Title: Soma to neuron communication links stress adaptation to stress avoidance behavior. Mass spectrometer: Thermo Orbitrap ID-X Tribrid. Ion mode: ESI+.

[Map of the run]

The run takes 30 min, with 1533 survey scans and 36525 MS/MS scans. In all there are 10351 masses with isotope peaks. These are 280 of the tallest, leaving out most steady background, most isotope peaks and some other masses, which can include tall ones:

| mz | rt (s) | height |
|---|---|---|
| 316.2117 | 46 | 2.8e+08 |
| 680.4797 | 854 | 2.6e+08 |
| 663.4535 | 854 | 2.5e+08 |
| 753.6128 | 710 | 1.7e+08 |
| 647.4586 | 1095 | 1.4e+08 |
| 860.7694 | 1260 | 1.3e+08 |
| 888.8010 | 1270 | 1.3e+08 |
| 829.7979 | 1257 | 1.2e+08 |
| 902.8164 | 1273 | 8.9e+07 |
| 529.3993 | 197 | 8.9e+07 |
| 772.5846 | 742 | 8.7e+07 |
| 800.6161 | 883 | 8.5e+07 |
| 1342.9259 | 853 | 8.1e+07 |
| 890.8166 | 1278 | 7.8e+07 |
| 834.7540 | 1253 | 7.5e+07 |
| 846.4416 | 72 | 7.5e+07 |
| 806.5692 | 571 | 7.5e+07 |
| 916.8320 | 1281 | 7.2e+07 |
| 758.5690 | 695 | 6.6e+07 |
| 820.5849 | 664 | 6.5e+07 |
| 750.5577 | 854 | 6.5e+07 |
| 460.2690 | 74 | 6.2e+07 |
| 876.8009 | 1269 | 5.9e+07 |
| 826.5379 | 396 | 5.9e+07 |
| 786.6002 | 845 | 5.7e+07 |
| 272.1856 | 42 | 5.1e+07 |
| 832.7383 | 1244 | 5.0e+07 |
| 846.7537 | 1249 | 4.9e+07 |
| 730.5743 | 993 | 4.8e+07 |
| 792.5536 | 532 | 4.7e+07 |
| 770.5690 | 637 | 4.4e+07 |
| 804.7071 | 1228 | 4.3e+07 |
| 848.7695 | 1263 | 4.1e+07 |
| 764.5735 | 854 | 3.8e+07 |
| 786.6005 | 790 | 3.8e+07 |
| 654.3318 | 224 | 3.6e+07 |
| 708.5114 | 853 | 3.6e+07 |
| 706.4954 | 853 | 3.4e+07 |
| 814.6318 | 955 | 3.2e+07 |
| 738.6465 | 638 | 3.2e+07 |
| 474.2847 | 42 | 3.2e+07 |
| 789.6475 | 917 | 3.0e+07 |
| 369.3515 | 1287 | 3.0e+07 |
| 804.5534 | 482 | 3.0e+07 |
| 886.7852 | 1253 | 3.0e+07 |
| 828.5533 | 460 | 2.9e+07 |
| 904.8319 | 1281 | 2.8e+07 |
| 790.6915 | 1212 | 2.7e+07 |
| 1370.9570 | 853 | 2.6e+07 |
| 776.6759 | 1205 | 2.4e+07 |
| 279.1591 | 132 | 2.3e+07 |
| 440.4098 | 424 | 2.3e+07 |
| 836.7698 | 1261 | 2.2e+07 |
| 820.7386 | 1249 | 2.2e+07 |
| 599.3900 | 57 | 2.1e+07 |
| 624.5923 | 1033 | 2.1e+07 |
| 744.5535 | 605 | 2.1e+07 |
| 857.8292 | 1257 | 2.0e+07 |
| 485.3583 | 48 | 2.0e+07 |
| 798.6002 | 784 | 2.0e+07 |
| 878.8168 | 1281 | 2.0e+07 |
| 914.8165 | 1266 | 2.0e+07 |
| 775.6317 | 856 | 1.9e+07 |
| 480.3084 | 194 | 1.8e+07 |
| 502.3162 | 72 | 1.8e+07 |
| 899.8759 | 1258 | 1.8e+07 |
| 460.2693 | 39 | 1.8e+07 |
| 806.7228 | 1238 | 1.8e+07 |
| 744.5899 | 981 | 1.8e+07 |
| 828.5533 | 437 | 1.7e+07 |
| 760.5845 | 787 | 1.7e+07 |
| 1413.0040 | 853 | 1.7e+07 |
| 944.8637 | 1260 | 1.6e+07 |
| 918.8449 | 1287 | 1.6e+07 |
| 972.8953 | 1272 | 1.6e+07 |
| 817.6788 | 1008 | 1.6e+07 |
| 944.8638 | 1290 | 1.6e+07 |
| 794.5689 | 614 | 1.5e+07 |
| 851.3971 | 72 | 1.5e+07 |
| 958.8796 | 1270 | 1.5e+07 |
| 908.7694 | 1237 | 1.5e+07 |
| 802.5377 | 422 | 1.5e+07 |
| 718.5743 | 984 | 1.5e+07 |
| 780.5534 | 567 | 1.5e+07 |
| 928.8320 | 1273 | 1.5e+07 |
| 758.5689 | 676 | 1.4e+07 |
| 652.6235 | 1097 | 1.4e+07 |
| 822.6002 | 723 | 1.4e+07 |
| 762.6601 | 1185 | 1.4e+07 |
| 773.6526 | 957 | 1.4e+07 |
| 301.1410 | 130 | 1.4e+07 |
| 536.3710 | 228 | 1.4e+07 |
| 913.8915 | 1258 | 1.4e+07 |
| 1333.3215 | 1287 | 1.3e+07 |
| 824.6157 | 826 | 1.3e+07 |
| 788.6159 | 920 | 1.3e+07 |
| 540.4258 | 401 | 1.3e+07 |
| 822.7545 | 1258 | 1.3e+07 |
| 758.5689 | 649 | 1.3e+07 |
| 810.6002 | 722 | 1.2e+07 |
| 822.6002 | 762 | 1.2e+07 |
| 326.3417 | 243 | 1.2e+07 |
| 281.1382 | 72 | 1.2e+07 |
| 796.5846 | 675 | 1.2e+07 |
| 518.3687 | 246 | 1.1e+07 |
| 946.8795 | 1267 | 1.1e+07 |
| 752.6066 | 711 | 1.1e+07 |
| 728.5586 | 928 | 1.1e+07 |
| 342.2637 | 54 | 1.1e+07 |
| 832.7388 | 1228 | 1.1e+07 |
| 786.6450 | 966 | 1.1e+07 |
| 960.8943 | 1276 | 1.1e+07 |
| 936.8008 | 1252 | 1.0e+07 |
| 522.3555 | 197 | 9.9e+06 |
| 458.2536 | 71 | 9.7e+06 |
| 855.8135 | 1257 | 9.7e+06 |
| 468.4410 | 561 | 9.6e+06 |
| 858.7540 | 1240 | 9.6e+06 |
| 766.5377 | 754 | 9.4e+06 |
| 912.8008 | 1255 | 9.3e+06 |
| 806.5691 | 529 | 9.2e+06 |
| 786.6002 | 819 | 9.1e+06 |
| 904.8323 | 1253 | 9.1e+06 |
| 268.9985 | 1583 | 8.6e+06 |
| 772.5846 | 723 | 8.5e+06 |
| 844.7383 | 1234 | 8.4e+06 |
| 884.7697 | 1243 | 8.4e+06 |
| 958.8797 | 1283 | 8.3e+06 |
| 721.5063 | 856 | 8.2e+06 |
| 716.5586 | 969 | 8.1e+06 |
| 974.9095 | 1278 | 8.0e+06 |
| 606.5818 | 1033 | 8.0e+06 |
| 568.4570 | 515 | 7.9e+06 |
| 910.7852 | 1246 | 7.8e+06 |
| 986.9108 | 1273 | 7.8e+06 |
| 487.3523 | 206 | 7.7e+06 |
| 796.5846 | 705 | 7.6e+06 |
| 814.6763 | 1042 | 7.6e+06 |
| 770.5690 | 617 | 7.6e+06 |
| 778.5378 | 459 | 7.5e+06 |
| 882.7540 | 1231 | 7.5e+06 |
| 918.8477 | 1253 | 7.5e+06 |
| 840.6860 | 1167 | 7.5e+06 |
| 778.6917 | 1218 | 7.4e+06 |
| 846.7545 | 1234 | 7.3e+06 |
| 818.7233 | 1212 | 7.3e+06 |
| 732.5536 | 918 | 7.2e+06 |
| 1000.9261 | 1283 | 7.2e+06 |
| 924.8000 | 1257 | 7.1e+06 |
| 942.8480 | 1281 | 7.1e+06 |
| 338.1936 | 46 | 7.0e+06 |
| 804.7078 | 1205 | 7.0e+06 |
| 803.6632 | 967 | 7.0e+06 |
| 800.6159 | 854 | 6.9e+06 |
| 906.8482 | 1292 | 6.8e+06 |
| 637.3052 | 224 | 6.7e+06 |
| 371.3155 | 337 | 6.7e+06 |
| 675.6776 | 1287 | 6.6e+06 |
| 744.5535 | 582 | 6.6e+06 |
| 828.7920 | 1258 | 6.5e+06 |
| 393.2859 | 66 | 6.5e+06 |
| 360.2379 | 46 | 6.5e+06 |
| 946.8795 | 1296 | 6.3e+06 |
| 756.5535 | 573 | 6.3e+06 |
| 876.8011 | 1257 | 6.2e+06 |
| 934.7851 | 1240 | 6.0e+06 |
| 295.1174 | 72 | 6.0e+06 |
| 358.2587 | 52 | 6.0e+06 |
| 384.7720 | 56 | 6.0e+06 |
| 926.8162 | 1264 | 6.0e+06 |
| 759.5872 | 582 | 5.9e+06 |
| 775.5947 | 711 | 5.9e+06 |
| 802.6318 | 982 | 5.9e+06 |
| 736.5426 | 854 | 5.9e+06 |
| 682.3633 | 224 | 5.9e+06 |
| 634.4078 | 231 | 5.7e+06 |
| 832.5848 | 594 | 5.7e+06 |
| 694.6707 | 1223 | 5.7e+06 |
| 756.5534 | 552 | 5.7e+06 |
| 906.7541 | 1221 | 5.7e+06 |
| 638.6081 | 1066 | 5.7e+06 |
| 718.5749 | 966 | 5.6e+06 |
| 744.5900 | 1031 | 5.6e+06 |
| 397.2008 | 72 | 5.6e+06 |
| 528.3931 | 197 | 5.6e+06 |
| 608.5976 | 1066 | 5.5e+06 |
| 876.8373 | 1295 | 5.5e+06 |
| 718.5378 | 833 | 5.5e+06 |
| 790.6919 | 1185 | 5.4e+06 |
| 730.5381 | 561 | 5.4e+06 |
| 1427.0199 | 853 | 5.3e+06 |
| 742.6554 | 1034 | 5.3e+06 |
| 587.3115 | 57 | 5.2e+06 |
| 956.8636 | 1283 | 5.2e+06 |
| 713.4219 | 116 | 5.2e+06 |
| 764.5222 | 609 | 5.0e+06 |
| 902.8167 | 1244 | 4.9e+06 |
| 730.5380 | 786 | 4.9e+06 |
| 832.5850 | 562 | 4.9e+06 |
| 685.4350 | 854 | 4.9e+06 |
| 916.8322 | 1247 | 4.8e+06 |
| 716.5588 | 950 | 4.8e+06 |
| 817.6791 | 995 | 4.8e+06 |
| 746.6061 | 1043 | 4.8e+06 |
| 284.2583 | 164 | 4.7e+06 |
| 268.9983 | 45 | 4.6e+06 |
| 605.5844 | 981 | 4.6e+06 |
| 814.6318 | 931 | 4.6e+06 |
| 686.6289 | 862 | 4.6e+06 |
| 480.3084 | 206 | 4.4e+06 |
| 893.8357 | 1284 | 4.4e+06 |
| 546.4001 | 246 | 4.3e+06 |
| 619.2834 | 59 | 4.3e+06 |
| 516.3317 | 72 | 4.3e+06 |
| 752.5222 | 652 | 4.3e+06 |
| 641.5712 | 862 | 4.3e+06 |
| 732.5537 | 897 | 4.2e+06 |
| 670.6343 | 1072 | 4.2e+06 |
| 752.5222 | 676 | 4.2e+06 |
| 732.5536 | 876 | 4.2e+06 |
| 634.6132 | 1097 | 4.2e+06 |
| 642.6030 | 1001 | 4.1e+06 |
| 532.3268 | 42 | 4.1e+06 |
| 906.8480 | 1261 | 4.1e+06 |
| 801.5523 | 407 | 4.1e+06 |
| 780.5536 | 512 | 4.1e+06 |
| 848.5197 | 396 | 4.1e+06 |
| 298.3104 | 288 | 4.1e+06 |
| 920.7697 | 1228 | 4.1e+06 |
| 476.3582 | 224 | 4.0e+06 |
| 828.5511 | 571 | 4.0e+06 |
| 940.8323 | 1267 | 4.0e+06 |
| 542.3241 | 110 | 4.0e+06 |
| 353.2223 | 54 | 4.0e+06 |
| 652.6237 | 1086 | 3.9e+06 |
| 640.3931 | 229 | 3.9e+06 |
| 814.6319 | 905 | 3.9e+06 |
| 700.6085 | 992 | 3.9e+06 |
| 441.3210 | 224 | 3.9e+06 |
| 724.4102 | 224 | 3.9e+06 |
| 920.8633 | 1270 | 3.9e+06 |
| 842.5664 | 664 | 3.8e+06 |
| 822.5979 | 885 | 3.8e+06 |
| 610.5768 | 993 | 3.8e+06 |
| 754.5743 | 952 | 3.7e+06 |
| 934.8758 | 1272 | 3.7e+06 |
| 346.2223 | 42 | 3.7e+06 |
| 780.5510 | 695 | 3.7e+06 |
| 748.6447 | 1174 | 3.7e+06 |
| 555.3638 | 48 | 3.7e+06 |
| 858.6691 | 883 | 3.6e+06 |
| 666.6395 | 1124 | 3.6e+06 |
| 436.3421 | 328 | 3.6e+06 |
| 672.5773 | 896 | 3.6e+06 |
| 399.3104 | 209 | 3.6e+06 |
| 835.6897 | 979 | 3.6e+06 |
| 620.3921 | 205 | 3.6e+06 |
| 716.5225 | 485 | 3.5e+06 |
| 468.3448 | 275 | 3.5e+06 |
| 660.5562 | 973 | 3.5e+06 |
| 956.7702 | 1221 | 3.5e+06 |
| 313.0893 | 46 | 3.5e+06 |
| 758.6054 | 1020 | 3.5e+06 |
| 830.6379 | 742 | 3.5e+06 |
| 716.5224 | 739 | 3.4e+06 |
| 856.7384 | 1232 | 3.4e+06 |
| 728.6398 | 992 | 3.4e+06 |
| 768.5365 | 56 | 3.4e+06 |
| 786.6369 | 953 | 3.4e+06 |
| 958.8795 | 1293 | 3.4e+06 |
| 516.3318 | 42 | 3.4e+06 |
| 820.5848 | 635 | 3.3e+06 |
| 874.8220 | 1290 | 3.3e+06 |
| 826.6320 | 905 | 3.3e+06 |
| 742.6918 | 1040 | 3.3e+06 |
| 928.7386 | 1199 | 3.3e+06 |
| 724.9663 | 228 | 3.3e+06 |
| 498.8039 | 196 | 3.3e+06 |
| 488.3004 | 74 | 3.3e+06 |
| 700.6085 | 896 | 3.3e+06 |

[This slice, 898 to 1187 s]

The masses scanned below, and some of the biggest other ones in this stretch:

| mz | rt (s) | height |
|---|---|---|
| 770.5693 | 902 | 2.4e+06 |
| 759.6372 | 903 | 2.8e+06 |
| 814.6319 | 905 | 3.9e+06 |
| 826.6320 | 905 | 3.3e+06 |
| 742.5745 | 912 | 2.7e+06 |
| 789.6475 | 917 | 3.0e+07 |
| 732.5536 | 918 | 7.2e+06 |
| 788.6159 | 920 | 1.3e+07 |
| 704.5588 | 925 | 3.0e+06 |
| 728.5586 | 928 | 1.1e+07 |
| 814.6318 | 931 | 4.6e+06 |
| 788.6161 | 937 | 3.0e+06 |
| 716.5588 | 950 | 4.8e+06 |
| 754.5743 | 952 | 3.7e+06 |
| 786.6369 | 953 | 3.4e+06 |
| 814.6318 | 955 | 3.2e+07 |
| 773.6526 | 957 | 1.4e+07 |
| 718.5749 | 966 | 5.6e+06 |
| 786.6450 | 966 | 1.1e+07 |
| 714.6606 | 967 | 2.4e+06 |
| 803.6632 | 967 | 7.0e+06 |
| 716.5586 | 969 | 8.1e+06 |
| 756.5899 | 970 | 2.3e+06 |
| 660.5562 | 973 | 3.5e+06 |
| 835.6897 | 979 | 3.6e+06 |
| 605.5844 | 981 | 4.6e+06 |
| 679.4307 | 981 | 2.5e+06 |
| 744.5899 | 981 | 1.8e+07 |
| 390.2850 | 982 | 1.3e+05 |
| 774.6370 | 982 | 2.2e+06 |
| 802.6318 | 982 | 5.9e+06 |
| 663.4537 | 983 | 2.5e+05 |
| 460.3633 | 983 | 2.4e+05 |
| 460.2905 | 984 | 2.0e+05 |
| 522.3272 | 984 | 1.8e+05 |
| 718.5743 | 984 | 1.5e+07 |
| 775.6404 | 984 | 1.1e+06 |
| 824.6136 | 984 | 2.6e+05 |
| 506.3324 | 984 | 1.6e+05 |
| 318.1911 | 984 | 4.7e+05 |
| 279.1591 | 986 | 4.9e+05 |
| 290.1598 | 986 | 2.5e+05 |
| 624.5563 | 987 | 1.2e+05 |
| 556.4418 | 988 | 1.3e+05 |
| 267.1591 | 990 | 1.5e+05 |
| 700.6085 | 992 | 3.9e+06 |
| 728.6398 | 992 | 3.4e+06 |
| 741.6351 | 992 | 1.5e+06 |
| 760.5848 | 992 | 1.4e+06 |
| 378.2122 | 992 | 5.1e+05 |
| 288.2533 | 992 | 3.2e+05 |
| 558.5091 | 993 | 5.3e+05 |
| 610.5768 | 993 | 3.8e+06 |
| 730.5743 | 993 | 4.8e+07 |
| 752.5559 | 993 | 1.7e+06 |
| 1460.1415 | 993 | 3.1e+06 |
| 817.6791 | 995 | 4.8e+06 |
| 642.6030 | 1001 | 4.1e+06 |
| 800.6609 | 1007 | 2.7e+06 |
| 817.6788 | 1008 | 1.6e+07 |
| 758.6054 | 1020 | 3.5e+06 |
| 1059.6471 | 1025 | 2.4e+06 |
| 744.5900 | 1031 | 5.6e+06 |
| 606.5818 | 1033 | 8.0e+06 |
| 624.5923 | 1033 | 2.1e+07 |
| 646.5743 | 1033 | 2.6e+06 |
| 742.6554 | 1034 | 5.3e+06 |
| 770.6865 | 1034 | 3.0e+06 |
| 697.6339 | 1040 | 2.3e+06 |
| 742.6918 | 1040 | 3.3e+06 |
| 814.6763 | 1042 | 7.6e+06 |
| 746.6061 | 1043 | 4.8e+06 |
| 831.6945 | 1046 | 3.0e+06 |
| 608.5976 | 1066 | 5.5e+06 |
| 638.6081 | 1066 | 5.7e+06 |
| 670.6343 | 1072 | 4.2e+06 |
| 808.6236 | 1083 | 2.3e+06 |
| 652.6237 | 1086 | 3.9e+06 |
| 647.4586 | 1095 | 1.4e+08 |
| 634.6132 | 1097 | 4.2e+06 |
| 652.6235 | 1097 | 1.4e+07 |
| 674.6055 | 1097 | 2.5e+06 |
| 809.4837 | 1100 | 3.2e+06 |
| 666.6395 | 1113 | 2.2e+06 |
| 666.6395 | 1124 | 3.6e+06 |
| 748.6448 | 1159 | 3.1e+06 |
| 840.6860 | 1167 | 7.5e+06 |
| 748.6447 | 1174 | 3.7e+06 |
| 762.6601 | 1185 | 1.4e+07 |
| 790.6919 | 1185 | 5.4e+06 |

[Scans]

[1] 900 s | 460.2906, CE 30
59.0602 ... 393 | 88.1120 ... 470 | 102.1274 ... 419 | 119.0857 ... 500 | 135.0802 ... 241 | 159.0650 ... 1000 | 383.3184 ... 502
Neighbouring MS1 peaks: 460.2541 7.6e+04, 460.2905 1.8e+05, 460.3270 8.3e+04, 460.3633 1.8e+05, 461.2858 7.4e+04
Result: Best ion formula, uncertain: C23H42NO8+. The call may need more than this one scan. (p = 0.74) The spectrum may be mixed.
Assigned peaks:
- 159.0650 C7H11O4+
- 135.0802 C9H11O+
- 119.0857 C9H11+

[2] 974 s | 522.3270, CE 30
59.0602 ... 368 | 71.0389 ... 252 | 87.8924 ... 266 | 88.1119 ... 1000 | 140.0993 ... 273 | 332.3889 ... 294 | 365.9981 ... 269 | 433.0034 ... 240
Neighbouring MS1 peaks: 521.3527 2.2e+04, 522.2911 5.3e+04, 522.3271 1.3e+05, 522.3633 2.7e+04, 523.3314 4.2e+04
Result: Small ions: 88.1119 C5H14N+, 59.0602 C2H7N2+. No formula scored well. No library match.

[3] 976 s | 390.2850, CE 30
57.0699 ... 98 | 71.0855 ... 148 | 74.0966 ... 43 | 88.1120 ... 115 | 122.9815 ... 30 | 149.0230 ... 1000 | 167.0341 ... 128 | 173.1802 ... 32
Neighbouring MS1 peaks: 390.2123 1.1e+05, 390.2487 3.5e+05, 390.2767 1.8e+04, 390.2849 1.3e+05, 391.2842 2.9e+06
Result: Small ions: 88.1120 C5H14N+, 71.0855 C5H11+, 57.0699 C4H9+. No formula scored well. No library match. The spectrum may be mixed.

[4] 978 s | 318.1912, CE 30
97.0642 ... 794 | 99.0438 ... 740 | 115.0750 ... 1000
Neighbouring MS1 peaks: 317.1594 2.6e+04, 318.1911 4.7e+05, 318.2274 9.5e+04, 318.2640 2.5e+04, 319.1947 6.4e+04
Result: Best ion formula, uncertain: C15H28NO6+. (p = 0.85).
Assigned peaks:
- 115.0750 C6H11O2+
- 99.0438 C5H7O2+
- 97.0642 C6H9O+

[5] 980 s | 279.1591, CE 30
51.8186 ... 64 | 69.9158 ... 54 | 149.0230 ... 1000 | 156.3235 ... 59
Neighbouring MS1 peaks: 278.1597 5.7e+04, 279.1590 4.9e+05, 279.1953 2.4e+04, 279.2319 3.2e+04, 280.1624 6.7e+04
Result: Ion C16H23O4+, likely [M+H]+ of C16H22O4; structure open. A better scan would help confirm this. (p = 0.75).
Chance of each structure for C16H22O4 [M+H]+:
- Dibutyl phthalate, CCCCOC(=O)c1ccccc1C(=O)OCCCC (0.29)
- Diisobutyl phthalate, CC(C)COC(=O)c1ccccc1C(=O)OCC(C)C (0.14)
- Octyl hydrogen phthalate, CCCCCCCCOC(=O)c1ccccc1C(=O)O (0.03)
- other (0.54)
Assigned peaks:
- 149.0230 C8H5O3+ (C8H18O lost)

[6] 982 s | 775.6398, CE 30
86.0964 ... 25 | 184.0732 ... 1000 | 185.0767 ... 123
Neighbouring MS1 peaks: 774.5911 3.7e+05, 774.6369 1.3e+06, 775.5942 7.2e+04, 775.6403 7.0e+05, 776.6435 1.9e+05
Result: Lipid PC O-36:1 (C44H88NO7P, [M+H]+); chains and positions are not fixed. What was isolated is the M+1 isotope of that ion. (p = 0.93)

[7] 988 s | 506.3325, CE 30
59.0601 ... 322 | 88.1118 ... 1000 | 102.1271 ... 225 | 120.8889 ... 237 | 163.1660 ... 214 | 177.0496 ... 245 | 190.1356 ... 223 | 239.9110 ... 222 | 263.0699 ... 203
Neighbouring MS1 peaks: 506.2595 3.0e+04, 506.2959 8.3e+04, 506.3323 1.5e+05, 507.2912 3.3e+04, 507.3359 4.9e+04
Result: Small ions: 102.1271 C6H16N+, 88.1118 C5H14N+, 59.0601 C2H7N2+. No formula scored well. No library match.

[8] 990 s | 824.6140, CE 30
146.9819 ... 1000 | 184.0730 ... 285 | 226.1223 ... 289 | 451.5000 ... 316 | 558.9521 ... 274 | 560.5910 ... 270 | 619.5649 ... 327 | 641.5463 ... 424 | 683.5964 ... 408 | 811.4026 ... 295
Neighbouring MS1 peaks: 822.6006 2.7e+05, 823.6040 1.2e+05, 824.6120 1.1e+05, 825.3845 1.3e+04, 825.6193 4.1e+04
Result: Composition C45H88NNaO8P+; not identified further. This ion alone may not settle the call. (p = 0.98).
Assigned peaks:
- 641.5463 C40H74NaO4+ (C5H14NO4P lost)
- 619.5649 C40H75O4+
- 226.1223 C15H16NO+
- 146.9819 C2H5NaO4P+

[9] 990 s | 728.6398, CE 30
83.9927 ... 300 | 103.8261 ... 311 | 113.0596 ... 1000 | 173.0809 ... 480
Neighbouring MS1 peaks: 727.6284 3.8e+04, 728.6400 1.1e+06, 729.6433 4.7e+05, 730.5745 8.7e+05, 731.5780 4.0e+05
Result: Best ion formula, uncertain: C43H86NO7+. A better scan would help confirm this. (p = 0.79).
Assigned peaks:
- 173.0809 C8H13O4+
- 113.0596 C6H9O2+

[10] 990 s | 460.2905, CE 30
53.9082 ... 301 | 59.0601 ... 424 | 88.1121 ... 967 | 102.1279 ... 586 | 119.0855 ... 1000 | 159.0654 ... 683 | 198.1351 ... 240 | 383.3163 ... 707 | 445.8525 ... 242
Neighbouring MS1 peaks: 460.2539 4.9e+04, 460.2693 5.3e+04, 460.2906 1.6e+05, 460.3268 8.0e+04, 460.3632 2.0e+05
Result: Small ions: 159.0654 C7H11O4+, 119.0855 C9H11+, 102.1279 C6H16N+, 88.1121 C5H14N+, 59.0601 C2H7N2+. No formula scored well. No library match. The spectrum may be mixed.

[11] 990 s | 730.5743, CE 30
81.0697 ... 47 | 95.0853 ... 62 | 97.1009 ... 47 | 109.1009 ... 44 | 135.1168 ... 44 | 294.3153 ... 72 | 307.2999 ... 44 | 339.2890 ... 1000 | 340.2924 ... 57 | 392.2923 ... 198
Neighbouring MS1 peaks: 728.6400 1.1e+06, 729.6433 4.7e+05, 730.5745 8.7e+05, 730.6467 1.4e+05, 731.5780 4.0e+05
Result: Composition C41H81NO7P+; not identified further. (p = 0.99).
Assigned peaks:
- 392.2923 C20H43NO4P+
- 339.2890 C21H39O3+
- 307.2999 C21H39O+
- 294.3153 C20H40N+
- 135.1168 C10H15+
- 109.1009 C8H13+
- 97.1009 C7H13+
- 95.0853 C7H11+
- 81.0697 C6H9+

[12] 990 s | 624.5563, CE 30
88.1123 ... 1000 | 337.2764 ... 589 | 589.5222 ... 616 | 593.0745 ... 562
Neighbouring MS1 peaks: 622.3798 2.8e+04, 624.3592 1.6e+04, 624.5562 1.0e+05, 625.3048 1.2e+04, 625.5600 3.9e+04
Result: Best ion formula, uncertain: C38H74NO5+. (p = 0.62).
Assigned peaks:
- 337.2764 C24H35N+•

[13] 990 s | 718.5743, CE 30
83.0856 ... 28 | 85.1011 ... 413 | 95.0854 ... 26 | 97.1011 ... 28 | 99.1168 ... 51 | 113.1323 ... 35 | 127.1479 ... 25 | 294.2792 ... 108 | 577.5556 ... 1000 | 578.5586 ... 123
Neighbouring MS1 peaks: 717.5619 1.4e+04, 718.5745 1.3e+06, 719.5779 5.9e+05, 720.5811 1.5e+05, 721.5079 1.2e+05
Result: Tentatively the lipid PE O-35:1 (C40H80NO7P, [M+H]+). (p = 0.50).
Assigned peaks:
- 577.5556 C38H73O3+ (C2H8NO4P lost)
- 294.2792 C19H36NO+
- 99.1168 C7H15+
- 85.1011 C6H13+

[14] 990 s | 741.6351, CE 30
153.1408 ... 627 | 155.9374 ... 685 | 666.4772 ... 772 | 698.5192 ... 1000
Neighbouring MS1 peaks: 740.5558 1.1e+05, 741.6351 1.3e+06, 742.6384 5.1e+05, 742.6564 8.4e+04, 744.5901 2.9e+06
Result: Composition C43H85N2O7+; not identified further. This ion alone may not settle the call. Much of the strong signal is not assigned to this ion.

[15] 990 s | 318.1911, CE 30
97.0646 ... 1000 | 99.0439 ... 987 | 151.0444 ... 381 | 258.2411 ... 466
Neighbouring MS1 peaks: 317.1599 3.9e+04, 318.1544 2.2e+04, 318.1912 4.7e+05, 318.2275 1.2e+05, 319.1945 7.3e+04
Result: Best ion formula, uncertain: C15H28NO6+. (p = 0.75).
Assigned peaks:
- 99.0439 C5H7O2+
- 97.0646 C6H9O+

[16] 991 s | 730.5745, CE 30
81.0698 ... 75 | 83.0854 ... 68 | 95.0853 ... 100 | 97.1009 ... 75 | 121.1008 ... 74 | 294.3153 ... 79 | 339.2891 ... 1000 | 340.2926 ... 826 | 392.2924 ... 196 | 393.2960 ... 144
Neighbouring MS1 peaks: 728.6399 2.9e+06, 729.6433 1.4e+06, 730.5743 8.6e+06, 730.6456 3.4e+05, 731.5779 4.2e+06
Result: Composition C41H81NO7P+; not identified further. (p = 0.99).
Assigned peaks:
- 392.2924 C20H43NO4P+
- 339.2891 C21H39O3+
- 294.3153 C20H40N+
- 121.1008 C9H13+
- 97.1009 C7H13+
- 95.0853 C7H11+
- 83.0854 C6H11+
- 81.0698 C6H9+

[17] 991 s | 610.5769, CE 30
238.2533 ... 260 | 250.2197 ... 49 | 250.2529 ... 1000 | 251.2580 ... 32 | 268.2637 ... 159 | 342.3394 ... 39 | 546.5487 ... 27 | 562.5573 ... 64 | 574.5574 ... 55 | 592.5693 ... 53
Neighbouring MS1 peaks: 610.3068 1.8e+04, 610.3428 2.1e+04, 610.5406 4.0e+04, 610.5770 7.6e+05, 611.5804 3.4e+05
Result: Lipid Cer 38:1;O3 (C38H75NO4, [M+H]+); chains and positions are not fixed. (p = 0.94).
Assigned peaks:
- 268.2637 C17H34NO+
- 250.2529 C17H32N+
- 238.2533 C16H32N+

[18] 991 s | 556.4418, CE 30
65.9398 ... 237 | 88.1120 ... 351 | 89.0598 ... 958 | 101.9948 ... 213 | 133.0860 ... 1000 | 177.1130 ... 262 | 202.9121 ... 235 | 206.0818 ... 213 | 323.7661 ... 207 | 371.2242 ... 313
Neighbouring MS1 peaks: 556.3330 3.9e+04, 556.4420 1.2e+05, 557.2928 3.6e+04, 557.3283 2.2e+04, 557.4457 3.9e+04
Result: Composition C28H62NO9+; not identified further. (p = 0.92). Class: Organooxygen compounds.
Assigned peaks:
- 133.0860 C6H13O3+
- 89.0598 C4H9O2+

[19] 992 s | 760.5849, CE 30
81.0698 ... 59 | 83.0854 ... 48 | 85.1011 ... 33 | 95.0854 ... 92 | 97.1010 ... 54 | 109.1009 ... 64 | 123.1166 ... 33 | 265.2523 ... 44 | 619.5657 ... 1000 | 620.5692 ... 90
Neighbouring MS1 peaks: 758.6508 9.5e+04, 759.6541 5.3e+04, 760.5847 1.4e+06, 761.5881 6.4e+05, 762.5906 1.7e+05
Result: phosphatidylethanolamine; PE 37:1; C42H82NO8P; [M+H]+.
Assigned peaks:
- 619.5657 C40H75O4+ (C2H8NO4P lost)
- 265.2523 C18H33O+
- 109.1009 C8H13+
- 97.1010 C7H13+
- 95.0854 C7H11+
- 83.0854 C6H11+
- 81.0698 C6H9+

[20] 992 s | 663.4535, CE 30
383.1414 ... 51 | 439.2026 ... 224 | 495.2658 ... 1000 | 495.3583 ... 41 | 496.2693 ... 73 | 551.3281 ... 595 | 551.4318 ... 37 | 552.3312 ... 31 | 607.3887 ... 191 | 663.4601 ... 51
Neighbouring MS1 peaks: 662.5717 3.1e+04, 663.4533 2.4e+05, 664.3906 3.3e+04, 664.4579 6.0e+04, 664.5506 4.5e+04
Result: Neutral formula C42H63O4P ([M+H]+); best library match Tris(2,4-di-tert-butylphenyl)phosphate, SMILES CC(C)(C)c1ccc(OP(=O)(Oc2ccc(C(C)(C)C)cc2C(C)(C)C)Oc2ccc(C(C)(C)C)cc2C(C)(C)C)c(C(C)(C)C)c1. No standard was run, so an isomer is possible.
Assigned peaks:
- 663.4601 C42H64O4P+ (precursor)
- 607.3887 C38H56O4P+ (C4H8 lost)
- 551.3281 C34H48O4P+ (C8H16 lost)
- 495.2658 C30H40O4P+ (C12H24 lost)
- 439.2026 C26H32O4P+

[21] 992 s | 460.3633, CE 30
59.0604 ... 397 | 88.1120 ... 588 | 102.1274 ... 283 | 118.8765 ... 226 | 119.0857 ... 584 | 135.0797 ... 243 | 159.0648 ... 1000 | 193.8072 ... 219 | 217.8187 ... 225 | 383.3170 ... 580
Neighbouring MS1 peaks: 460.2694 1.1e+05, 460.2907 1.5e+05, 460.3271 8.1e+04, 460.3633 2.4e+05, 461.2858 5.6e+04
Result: Composition C25H50NO6+; not identified further. (p = 0.97). Class: Glycerolipids.
Assigned peaks:
- 159.0648 C7H11O4+
- 135.0797 C9H11O+
- 119.0857 C9H11+

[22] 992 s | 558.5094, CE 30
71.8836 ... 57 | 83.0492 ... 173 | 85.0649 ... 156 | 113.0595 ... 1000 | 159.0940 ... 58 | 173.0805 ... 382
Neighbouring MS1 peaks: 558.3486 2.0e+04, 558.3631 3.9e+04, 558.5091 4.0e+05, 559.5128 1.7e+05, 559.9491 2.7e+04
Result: Ion C33H68NO5+, likely [M+NH4]+ of C33H64O5; structure open. (p = 0.79).
Assigned peaks:
- 173.0805 C8H13O4+
- 113.0595 C6H9O2+
- 85.0649 C5H9O+
- 83.0492 C5H7O+

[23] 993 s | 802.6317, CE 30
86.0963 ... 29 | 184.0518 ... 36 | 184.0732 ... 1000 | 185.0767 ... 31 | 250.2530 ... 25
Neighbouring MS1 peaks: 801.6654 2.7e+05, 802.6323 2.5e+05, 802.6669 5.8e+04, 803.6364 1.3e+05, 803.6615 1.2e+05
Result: PC 37:1, C45H88NO8P, [M+H]+; phosphatidylcholine by its class-specific fragments.
Assigned peaks:
- 184.0732 C5H15NO4P+

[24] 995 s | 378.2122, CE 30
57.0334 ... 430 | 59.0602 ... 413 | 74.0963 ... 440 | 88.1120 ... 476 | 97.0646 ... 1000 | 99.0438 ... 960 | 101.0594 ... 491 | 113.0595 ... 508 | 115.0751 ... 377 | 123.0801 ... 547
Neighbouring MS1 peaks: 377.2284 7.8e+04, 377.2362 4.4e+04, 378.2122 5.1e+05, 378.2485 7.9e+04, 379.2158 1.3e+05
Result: Composition C17H32NO8+; not identified further. (p = 0.91).
Assigned peaks:
- 123.0801 C8H11O+
- 115.0751 C6H11O2+
- 113.0595 C6H9O2+
- 101.0594 C5H9O2+
- 99.0438 C5H7O2+
- 97.0646 C6H9O+
- 57.0334 C3H5O+

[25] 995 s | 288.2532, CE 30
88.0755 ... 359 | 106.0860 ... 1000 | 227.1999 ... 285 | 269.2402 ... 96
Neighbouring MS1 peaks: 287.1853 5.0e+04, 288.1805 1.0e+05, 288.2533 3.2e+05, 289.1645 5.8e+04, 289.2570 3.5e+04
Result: [M+H]+ of C16H33NO3: Lauryl diethanolamide, CCCCCCCCCCCC(=O)N(CCO)CCO, or an isomer much like it. (p = 0.99).
Chance of each structure for C16H33NO3 [M+H]+:
- Lauryl diethanolamide, CCCCCCCCCCCC(=O)N(CCO)CCO (0.16)
- other (0.84)
Assigned peaks:
- 227.1999 C14H27O2+ (C2H7NO lost)
- 106.0860 C4H12NO2+ (C12H22O lost)
- 88.0755 C4H10NO+

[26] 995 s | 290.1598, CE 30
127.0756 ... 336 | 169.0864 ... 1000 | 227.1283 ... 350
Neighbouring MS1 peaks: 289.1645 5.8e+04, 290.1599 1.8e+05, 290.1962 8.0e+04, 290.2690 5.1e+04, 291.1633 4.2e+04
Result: Ion C13H24NO6+, likely [M+NH4]+ of C13H20O6; structure open. (p = 0.95).
Assigned peaks:
- 227.1283 C12H19O4+ (CH5NO2 lost)
- 169.0864 C9H13O3+ (C4H11NO3 lost)
- 127.0756 C7H11O2+ (C6H13NO4 lost)

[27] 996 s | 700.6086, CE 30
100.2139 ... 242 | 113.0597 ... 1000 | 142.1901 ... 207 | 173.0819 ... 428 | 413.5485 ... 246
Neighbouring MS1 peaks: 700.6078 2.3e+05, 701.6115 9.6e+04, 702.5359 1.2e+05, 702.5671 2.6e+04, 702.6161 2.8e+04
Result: Composition C41H82NO7+; not identified further. A better scan would help confirm this.

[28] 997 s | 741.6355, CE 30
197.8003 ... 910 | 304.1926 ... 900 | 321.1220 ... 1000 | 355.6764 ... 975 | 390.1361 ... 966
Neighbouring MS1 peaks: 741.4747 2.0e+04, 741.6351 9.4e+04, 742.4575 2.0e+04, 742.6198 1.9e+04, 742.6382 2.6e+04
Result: Best ion formula, uncertain: C43H85N2O7+. This ion alone may not settle the call.

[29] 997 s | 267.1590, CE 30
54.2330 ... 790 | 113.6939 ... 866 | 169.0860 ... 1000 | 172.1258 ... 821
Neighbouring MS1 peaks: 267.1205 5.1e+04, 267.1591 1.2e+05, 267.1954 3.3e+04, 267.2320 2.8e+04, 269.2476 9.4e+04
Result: Composition C15H23O4+; not identified further. A better scan would help confirm this.

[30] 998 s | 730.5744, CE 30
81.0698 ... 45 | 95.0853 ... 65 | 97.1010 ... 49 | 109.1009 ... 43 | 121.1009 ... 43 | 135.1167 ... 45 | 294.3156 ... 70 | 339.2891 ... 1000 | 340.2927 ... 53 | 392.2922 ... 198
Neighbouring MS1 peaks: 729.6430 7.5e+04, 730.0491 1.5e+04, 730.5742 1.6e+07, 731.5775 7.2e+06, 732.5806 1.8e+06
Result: Composition C41H81NO7P+; not identified further. (p = 0.99).
Assigned peaks:
- 392.2922 C20H43NO4P+
- 339.2891 C21H39O3+
- 294.3156 C20H40N+
- 135.1167 C10H15+
- 121.1009 C9H13+
- 109.1009 C8H13+
- 97.1010 C7H13+
- 95.0853 C7H11+
- 81.0698 C6H9+

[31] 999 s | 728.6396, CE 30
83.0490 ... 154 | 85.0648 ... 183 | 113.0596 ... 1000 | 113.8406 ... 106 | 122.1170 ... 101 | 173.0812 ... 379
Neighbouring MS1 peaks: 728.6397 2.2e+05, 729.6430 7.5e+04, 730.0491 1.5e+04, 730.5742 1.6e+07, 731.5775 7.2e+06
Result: Ion C43H86NO7+, likely [M+NH4]+ of C43H82O7; structure open. (p = 0.72).
Assigned peaks:
- 173.0812 C8H13O4+
- 113.0596 C6H9O2+
- 85.0648 C5H9O+
- 83.0490 C5H7O+

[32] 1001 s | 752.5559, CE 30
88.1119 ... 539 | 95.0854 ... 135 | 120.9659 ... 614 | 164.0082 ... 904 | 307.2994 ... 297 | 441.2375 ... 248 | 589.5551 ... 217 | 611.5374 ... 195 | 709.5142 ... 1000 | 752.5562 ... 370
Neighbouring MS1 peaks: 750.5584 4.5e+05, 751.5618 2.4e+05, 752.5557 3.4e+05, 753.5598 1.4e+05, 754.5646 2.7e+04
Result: Comes out with scan 11, and the two masses fit one molecule, C41H80NO7P, as [M+H]+ there and [M+Na]+ here. The ion is then C41H80NNaO7P+.
Assigned peaks:
- 752.5562 C41H80NNaO7P+ (precursor)
- 709.5142 C39H75NaO7P+ (C2H5N lost)
- 611.5374 C39H72NaO3+ (C2H8NO4P lost)
- 589.5551 C39H73O3+ (C2H7NNaO4P lost)
- 441.2375 C21H39NaO6P+
- 307.2994 C21H39O+
- 164.0082 C2H8NNaO4P+
- 95.0854 C7H11+
- 88.1119 C5H14N+

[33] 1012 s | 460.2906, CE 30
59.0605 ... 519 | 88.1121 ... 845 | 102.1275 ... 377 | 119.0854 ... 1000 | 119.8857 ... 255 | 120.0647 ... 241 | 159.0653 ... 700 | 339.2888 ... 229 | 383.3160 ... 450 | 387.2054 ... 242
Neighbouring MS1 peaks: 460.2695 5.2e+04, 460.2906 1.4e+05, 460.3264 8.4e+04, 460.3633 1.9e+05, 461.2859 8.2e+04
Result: Best ion formula, uncertain: C23H42NO8+. The call may need more than this one scan. (p = 0.73) The spectrum may be mixed.
Assigned peaks:
- 339.2888 C21H39O3+ (C2H3NO5 lost)
- 159.0653 C7H11O4+
- 119.0854 C9H11+

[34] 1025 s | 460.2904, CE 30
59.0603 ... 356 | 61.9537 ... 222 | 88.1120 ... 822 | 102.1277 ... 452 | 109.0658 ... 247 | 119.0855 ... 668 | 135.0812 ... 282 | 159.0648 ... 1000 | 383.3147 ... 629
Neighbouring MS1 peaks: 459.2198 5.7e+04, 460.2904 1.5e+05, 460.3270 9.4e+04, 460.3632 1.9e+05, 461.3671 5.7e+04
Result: Best ion formula, uncertain: C23H42NO8+. The call may need more than this one scan. (p = 0.72) The spectrum may be mixed.
Assigned peaks:
- 159.0648 C7H11O4+
- 135.0812 C9H11O+
- 119.0855 C9H11+

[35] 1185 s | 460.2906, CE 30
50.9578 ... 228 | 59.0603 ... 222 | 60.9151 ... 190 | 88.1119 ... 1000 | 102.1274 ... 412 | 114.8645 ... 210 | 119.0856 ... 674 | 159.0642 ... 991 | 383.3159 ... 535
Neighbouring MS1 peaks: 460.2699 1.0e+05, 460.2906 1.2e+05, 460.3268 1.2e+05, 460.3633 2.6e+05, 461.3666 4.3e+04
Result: Small ions: 119.0856 C9H11+, 102.1274 C6H16N+, 88.1119 C5H14N+, 59.0603 C2H7N2+. No formula scored well. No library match. The spectrum may be mixed.

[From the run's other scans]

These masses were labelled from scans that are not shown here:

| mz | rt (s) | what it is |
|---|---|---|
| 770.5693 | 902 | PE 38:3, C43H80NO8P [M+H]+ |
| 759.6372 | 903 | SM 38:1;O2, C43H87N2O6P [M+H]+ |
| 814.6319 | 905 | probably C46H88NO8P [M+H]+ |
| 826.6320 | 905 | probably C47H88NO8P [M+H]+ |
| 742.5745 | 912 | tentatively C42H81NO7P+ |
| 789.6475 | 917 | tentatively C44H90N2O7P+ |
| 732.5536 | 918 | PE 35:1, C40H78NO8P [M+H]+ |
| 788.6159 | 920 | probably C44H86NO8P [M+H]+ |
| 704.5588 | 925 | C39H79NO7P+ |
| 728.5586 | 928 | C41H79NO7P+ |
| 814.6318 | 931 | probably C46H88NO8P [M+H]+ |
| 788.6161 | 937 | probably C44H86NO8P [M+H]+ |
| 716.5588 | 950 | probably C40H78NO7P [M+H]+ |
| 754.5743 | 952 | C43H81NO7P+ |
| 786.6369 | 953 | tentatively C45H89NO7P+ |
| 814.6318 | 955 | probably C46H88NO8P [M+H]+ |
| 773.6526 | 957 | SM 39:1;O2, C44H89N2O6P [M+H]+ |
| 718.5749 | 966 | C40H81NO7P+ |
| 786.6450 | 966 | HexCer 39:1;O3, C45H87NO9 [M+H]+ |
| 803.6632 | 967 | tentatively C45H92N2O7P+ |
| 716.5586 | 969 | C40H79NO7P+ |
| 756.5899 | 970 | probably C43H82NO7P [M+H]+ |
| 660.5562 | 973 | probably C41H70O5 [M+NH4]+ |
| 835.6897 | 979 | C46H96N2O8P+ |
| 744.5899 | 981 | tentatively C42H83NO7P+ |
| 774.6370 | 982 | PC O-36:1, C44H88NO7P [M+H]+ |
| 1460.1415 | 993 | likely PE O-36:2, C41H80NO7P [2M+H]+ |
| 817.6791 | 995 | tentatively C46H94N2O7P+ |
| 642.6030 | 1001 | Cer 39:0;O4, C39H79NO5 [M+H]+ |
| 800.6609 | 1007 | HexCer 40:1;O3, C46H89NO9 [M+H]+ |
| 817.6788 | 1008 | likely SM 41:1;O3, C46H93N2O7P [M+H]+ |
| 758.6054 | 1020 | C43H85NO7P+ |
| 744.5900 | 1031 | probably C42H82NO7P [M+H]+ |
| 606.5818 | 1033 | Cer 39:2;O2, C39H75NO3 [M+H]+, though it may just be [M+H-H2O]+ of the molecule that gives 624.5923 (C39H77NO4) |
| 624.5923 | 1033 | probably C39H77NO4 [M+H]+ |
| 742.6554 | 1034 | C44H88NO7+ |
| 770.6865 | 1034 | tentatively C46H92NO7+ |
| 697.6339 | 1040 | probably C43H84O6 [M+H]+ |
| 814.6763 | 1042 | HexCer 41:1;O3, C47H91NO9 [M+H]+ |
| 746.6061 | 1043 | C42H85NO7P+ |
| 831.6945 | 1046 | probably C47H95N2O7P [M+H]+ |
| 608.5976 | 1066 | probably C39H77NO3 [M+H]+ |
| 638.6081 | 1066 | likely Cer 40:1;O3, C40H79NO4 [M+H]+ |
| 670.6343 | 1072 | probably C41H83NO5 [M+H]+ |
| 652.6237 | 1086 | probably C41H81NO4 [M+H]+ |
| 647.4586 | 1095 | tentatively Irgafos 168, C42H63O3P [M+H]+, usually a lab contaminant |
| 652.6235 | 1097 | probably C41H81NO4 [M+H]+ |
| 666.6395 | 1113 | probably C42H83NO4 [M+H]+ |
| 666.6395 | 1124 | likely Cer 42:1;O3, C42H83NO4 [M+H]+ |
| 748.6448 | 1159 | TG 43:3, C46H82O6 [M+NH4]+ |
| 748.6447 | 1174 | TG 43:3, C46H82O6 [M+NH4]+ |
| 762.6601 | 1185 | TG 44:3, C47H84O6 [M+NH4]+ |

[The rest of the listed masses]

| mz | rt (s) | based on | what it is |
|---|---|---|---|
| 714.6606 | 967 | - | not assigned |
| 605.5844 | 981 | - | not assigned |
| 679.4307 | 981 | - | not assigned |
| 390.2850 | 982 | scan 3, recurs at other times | not assigned (perhaps background, or a peak's tail) |
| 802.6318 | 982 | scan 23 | PC 37:1, C45H88NO8P [M+H]+ |
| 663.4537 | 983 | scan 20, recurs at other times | putatively Tris(2,4-di-tert-butylphenyl)phosphate, C42H63O4P [M+H]+, usually a lab contaminant (perhaps background, or a peak's tail) |
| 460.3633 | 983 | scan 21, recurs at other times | C25H50NO6+ (perhaps background, or a peak's tail) |
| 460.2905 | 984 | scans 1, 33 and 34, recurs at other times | tentatively C23H42NO8+ (the spectrum may be mixed) (perhaps background, or a peak's tail) |
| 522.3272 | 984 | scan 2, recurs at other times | not assigned (perhaps background, or a peak's tail) |
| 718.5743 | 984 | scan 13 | tentatively PE O-35:1, C40H80NO7P [M+H]+ |
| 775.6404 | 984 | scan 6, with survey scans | probably an isotope peak of 774.6370 |
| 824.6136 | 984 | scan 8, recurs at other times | probably C45H88NNaO8P+ (perhaps background, or a peak's tail) |
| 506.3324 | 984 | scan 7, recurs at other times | not assigned (perhaps background, or a peak's tail) |
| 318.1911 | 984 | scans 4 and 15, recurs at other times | tentatively C15H28NO6+ (perhaps background, or a peak's tail) |
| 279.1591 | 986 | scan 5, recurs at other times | probably C16H22O4 [M+H]+ (perhaps background, or a peak's tail) |
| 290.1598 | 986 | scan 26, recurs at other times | probably C13H20O6 [M+NH4]+ (perhaps background, or a peak's tail) |
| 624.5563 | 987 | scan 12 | tentatively C38H74NO5+ |
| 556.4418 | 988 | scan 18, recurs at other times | C28H62NO9+ (perhaps background, or a peak's tail) |
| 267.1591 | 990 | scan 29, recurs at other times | probably C15H23O4+ (perhaps background, or a peak's tail) |
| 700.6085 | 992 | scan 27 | probably C41H82NO7+ |
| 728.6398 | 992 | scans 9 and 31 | probably C43H82O7 [M+NH4]+ |
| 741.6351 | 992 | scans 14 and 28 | probably C43H85N2O7+ (the spectrum may be mixed) |
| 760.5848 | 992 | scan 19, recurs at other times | PE 37:1, C42H82NO8P [M+H]+ (perhaps background, or a peak's tail) |
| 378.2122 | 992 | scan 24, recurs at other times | C17H32NO8+ (perhaps background, or a peak's tail) |
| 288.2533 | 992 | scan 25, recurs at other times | Lauryl diethanolamide or an isomer, C16H33NO3 [M+H]+, usually a lab contaminant (perhaps background, or a peak's tail) |
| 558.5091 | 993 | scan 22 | probably C33H64O5 [M+NH4]+ |
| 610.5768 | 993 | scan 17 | Cer 38:1;O3, C38H75NO4 [M+H]+ |
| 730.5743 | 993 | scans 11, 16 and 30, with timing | probably [M+H]+ of the molecule that gives 1460.1415 (likely PE O-36:2) |
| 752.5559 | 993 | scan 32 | probably C41H80NNaO7P+ |
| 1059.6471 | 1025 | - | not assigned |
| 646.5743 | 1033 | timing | probably [M+Na]+ of the molecule that gives 624.5923 (C39H77NO4) |
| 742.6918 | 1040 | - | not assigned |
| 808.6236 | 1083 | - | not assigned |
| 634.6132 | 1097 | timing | probably [M+H-H2O]+ of the molecule that gives 652.6235 (C41H81NO4) |
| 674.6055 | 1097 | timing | probably [M+Na]+ of the molecule that gives 652.6235 (C41H81NO4) |
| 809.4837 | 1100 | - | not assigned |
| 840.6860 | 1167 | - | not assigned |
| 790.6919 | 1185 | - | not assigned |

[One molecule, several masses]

- At 993 s, 2 masses probably come from one molecule, likely PE O-36:2 (C41H80NO7P): 1460.1415 [2M+H]+ and 730.5743 [M+H]+.
- At 1033 s, 2 masses probably come from one molecule, C39H77NO4: 624.5923 [M+H]+ and 646.5743 [M+Na]+.
- At 1097 s, 3 masses probably come from one molecule, C41H81NO4: 652.6235 [M+H]+, 674.6055 [M+Na]+ and 634.6132 [M+H-H2O]+.